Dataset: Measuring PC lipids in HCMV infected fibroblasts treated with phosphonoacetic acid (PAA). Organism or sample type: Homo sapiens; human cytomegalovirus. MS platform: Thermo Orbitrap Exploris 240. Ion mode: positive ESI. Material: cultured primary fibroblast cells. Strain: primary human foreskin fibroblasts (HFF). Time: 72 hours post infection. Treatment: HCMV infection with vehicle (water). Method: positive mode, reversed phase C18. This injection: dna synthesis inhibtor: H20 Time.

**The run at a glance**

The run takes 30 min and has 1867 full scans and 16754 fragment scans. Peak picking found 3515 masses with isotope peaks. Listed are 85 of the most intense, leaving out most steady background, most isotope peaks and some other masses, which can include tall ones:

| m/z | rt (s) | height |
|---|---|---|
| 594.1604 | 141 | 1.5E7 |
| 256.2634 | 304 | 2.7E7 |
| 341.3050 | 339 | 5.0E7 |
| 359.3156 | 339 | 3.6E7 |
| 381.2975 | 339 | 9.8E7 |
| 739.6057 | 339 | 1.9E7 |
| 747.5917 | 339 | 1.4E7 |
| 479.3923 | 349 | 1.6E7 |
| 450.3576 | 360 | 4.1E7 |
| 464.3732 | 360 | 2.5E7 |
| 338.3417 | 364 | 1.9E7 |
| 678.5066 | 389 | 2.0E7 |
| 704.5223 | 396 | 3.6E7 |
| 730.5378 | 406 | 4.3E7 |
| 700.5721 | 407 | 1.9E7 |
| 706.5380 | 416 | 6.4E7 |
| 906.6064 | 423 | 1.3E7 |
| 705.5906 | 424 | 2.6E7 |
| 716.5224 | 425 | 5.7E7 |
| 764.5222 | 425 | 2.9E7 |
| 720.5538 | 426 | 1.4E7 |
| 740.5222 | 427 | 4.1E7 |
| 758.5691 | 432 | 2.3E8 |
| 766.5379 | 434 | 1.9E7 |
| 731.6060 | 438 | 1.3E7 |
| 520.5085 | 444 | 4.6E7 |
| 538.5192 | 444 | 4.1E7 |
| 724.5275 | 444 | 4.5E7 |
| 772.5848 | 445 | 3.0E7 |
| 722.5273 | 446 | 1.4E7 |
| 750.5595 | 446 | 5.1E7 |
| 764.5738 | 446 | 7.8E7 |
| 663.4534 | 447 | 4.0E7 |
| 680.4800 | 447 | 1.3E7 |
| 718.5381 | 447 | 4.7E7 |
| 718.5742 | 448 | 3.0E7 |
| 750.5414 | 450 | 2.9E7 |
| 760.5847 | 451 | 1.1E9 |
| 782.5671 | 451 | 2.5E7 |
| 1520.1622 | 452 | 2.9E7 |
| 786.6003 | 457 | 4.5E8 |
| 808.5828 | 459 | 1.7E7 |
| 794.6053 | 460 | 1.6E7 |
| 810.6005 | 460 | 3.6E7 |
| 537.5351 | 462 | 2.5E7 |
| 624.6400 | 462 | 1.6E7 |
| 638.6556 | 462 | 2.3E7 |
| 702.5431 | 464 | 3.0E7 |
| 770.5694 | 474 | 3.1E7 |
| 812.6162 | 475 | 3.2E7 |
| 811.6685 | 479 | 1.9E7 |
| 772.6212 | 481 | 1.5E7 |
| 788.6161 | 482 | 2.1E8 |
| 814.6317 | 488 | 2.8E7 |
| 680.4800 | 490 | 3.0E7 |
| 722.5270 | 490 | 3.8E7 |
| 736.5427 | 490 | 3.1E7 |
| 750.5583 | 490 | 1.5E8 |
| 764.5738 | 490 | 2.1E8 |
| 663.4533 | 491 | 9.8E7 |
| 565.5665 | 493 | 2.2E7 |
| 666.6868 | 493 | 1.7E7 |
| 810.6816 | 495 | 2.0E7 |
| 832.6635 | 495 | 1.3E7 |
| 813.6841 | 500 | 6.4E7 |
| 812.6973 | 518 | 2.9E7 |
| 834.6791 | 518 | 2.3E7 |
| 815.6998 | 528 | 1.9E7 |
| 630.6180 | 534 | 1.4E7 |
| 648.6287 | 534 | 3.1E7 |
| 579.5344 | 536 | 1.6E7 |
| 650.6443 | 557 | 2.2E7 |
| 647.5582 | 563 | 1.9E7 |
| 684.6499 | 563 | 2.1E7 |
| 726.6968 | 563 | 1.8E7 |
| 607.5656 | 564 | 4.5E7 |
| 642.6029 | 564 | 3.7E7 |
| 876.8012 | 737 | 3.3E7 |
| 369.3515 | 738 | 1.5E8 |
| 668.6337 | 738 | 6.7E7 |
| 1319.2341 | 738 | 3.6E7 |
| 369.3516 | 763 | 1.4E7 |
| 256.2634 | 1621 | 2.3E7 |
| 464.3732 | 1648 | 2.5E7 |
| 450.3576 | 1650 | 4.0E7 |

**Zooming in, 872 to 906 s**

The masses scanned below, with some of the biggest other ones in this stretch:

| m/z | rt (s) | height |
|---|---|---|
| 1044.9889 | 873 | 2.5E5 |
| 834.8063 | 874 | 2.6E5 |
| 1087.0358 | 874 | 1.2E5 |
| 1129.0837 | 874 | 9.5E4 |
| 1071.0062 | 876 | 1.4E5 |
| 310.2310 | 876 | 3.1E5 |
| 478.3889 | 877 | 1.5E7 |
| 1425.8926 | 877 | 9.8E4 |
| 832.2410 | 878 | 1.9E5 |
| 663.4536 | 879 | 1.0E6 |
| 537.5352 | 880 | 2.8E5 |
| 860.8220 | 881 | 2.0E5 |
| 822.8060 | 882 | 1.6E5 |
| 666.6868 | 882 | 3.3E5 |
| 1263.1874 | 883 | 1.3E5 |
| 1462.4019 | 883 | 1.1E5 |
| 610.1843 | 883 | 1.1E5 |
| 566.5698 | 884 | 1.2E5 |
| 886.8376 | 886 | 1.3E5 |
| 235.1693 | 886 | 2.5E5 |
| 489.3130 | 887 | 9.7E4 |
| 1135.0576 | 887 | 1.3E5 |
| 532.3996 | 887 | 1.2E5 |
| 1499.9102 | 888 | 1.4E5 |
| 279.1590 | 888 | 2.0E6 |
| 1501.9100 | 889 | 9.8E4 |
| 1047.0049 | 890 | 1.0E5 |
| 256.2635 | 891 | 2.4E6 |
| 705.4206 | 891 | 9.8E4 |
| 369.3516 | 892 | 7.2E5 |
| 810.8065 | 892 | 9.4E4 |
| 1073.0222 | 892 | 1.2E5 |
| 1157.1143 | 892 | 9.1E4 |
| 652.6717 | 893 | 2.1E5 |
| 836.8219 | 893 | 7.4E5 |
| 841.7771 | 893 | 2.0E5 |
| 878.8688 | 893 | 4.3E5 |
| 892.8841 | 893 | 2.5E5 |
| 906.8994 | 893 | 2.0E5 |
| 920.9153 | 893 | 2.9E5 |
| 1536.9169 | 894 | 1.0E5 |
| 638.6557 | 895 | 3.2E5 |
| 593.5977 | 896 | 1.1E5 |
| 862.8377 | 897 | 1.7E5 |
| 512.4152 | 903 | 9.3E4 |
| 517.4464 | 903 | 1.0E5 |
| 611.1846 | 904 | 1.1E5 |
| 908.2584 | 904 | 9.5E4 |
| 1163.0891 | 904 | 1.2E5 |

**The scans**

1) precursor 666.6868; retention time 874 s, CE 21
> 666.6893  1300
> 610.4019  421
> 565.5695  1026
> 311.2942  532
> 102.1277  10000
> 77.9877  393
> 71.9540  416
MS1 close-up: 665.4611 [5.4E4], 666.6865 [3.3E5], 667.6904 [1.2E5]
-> Candidate ion formulas, none certain: C42H88N3O2+, score 0.14. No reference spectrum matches.

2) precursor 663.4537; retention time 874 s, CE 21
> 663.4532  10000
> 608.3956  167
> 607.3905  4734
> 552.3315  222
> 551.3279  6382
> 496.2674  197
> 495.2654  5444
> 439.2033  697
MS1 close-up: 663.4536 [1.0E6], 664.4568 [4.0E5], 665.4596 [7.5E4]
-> [M+H]+ of C42H63O4P, probably Tris(2,4-di-tert-butylphenyl)phosphate, CC(C)(C)c1ccc(OP(=O)(Oc2ccc(C(C)(C)C)cc2C(C)(C)C)Oc2ccc(C(C)(C)C)cc2C(C)(C)C)c(C(C)(C)C)c1. Likely class: Organic phosphoric acids and derivatives.
Chance of each structure for C42H63O4P [M+H]+:
  Tris(2,4-di-tert-butylphenyl)phosphate, CC(C)(C)c1ccc(OP(=O)(Oc2ccc(C(C)(C)C)cc2C(C)(C)C)Oc2ccc(C(C)(C)C)cc2C(C)(C)C)c(C(C)(C)C)c1: 0.81
  something else: 0.19
Fragment ions:
  m/z 663.4532 C42H64O4P+ precursor
  m/z 607.3905 C38H56O4P+
  m/z 551.3279 C34H48O4P+
  m/z 495.2654 C30H40O4P+
  m/z 439.2033 C26H32O4P+

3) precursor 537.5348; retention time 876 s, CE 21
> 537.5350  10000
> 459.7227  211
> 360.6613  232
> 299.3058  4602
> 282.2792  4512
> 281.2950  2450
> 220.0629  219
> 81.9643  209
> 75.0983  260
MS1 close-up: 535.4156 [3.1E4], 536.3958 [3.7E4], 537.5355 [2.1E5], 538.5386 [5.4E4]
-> [M+H]+ of C34H68N2O2; probably N-[2-(hexadecanoylamino)ethyl]hexadecanamide, CCCCCCCCCCCCCCCC(=O)NCCNC(=O)CCCCCCCCCCCCCCC or a near isomer. Likely class: Fatty Acyls.
Fragment ions:
  m/z 537.5350 C34H69N2O2+ precursor
  m/z 299.3058 C18H39N2O+
  m/z 282.2792 C18H36NO+
  m/z 281.2950 C18H37N2+

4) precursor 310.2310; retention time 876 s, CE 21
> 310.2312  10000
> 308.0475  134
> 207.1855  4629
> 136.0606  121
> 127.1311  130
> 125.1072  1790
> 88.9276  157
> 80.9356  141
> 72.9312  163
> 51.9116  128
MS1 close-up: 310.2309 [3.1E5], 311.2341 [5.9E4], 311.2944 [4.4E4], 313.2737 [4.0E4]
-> [M+H]+ of C17H31N3S; best candidate, uncertain: N,N'-dicyclohexylthiomorpholine-4-carboximidamide, C1CCC(N=C(NC2CCCCC2)N2CCSCC2)CC1. A better scan would help confirm this.
Chance of each structure for C17H31N3S [M+H]+:
  N,N'-dicyclohexylthiomorpholine-4-carboximidamide, C1CCC(N=C(NC2CCCCC2)N2CCSCC2)CC1: 0.52
  something else: 0.48
Fragment ions:
  m/z 310.2312 C17H32N3S+ precursor
  m/z 207.1855 C13H23N2+
  m/z 125.1072 C7H13N2+

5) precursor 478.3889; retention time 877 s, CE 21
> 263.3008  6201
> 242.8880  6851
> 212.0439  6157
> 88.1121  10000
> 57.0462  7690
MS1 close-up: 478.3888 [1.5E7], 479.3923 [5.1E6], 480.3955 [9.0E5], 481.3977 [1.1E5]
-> Ion formula probably C29H52NO4+. Some main peaks are unassigned, so the spectrum may be mixed.

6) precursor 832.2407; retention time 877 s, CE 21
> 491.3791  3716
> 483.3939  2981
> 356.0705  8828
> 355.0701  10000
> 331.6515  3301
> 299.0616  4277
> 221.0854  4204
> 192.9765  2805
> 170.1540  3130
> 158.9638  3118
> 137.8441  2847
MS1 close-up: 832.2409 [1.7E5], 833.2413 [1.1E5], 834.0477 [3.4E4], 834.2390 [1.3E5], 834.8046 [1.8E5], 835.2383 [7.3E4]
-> Likely siloxane background ion. A better scan would help confirm this.

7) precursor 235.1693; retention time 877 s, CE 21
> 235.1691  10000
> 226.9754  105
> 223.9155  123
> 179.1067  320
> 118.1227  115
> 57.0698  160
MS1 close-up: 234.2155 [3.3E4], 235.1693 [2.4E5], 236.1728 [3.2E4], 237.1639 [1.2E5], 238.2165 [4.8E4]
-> C15H23O2+; most likely C15H22O2 as [M+H]+. No structure assigned.
Chance of each structure for C15H22O2 [M+H]+:
  3,5-Ditert-butyl-4-hydroxybenzaldehyde, CC(C)(C)c1cc(C=O)cc(C(C)(C)C)c1O: 0.30
  3,5-Di-tert-butylsalicylaldehyde, CC(C)(C)c1cc(C=O)c(O)c(C(C)(C)C)c1: 0.08
  something else: 0.62
Fragment ions:
  m/z 235.1691 C15H23O2+ precursor
  m/z 179.1067 C11H15O2+
  m/z 57.0698 C4H9+

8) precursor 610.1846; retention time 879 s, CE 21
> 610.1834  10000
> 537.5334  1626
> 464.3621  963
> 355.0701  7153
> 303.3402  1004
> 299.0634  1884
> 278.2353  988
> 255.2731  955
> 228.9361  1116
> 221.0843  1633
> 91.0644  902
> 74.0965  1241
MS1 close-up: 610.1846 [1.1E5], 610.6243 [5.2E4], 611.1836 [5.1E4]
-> Likely siloxane background ion.

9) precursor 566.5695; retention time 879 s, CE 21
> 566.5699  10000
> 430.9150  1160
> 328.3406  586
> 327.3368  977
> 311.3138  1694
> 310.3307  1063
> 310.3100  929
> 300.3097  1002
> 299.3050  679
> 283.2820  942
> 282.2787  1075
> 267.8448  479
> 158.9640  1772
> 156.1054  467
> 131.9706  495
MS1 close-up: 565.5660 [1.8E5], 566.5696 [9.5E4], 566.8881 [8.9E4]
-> Composition C36H73N2O2+; not identified further. The selected precursor is its M+1 isotope peak.

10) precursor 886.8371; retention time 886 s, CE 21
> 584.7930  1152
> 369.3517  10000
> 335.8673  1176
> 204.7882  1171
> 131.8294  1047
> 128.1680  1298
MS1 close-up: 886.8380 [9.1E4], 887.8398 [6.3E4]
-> A weak lead: CE 34:4, C61H104O2, [M+NH4]+.
Fragment ions:
  m/z 369.3517 C27H45+

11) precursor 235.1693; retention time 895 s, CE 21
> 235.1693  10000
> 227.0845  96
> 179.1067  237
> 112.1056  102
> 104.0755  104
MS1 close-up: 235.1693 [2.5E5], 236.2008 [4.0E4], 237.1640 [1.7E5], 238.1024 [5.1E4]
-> Ion formula probably C15H23O2+.

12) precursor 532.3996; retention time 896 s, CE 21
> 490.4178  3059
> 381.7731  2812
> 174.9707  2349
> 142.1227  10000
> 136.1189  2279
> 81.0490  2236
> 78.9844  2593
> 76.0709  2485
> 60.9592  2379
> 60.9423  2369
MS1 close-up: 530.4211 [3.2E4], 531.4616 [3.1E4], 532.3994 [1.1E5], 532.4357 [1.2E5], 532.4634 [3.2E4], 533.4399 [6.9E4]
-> Ion formula probably C32H54NO5+. Some main peaks are unassigned, so the spectrum may be mixed. The spectrum may be mixed.

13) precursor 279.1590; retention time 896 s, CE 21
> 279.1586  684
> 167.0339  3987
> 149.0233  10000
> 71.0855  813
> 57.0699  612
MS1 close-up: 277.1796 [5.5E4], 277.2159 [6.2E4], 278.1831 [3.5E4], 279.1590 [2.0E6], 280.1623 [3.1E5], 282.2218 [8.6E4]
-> [M+H]+ of C16H22O4; best candidate, uncertain: MEHP, CCCCC(CC)COC(=O)c1ccccc1C(=O)O. Likely class: Benzene and substituted derivatives.
Chance of each structure for C16H22O4 [M+H]+:
  MEHP, CCCCC(CC)COC(=O)c1ccccc1C(=O)O: 0.67
  Octyl hydrogen phthalate, CCCCCCCCOC(=O)c1ccccc1C(=O)O: 0.04
  something else: 0.29
Fragment ions:
  m/z 279.1586 C16H23O4+ precursor
  m/z 167.0339 C8H7O4+
  m/z 149.0233 C8H5O3+
  m/z 71.0855 C5H11+
  m/z 57.0699 C4H9+

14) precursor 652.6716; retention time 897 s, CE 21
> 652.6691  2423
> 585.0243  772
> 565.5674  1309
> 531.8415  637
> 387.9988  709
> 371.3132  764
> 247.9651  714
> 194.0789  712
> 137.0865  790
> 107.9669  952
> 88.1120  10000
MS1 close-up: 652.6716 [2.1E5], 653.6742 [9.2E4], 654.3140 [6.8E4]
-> Candidate ion formulas, none certain: C41H86N3O2+, score 0.21. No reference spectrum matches.

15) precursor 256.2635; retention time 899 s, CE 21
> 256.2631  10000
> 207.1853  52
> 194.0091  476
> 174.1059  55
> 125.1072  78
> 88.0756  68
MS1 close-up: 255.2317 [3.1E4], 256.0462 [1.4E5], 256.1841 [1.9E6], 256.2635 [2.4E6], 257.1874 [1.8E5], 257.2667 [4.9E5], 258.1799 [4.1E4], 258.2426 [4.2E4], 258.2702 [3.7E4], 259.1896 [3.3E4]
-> Composition C16H34NO+; not identified further. May be an in-source fragment.

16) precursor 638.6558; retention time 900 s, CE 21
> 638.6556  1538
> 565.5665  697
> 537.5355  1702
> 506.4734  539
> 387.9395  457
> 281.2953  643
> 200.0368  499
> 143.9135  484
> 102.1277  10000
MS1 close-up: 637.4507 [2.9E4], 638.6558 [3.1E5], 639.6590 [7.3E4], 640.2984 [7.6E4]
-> Candidate ion formulas, none certain: C40H84N3O2+, score 0.44. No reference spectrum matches.

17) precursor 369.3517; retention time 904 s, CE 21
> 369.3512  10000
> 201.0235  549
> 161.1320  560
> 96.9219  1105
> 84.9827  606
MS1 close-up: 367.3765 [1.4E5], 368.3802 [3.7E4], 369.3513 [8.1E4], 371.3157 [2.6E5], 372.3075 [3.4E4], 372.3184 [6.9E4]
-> Composition C27H45+; not identified further. A better scan would help confirm this.

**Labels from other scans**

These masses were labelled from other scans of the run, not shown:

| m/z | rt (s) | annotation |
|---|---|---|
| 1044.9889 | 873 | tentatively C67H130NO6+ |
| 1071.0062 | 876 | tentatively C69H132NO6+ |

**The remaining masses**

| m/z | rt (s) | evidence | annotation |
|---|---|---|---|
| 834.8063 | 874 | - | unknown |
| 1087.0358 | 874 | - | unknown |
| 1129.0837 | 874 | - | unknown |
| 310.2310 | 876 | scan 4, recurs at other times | tentatively N,N'-dicyclohexylthiomorpholine-4-carboximidamide, C17H31N3S [M+H]+ (perhaps background, or a peak's tail) |
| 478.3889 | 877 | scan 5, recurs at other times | tentatively C29H52NO4+ (the spectrum may be mixed) (perhaps background, or a peak's tail) |
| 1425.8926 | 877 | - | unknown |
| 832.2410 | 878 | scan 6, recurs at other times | probably a siloxane background ion (perhaps background, or a peak's tail) |
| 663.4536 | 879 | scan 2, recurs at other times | likely Tris(2,4-di-tert-butylphenyl)phosphate, C42H63O4P [M+H]+, usually a lab contaminant (perhaps background, or a peak's tail) |
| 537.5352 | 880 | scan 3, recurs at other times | likely N-[2-(hexadecanoylamino)ethyl]hexadecanamide or an isomer, C34H68N2O2 [M+H]+, usually a lab contaminant (perhaps background, or a peak's tail) |
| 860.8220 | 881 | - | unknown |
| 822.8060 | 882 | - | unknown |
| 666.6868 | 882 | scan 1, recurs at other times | unknown (perhaps background, or a peak's tail) |
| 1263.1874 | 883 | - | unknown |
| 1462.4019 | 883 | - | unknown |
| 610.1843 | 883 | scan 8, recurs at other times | probably a siloxane background ion (perhaps background, or a peak's tail) |
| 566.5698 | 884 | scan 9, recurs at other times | perhaps an isotope peak of C36H73N2O2+ (perhaps background, or a peak's tail) |
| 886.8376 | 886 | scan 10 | tentatively CE 34:4, C61H104O2 [M+NH4]+ |
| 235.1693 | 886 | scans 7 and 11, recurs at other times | probably C15H22O2 [M+H]+ (perhaps background, or a peak's tail) |
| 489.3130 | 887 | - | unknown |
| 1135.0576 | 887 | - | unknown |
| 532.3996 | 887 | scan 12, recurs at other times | tentatively C32H54NO5+ (the spectrum may be mixed) (perhaps background, or a peak's tail) |
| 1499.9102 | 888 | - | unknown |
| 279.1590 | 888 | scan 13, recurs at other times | tentatively MEHP, C16H22O4 [M+H]+, usually a lab contaminant (perhaps background, or a peak's tail) |
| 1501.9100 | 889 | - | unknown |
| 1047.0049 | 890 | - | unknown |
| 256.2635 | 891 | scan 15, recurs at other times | probably C16H34NO+ (perhaps background, or a peak's tail) |
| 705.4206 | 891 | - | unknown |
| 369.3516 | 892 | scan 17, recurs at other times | probably C27H45+ (perhaps background, or a peak's tail) |
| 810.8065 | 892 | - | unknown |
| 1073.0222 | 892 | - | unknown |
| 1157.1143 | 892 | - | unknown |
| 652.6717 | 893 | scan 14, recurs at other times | unknown (perhaps background, or a peak's tail) |
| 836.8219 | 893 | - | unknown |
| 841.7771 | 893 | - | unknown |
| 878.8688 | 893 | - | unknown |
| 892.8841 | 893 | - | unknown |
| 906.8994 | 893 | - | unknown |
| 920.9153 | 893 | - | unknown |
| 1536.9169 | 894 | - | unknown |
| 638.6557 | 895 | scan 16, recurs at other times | unknown (perhaps background, or a peak's tail) |
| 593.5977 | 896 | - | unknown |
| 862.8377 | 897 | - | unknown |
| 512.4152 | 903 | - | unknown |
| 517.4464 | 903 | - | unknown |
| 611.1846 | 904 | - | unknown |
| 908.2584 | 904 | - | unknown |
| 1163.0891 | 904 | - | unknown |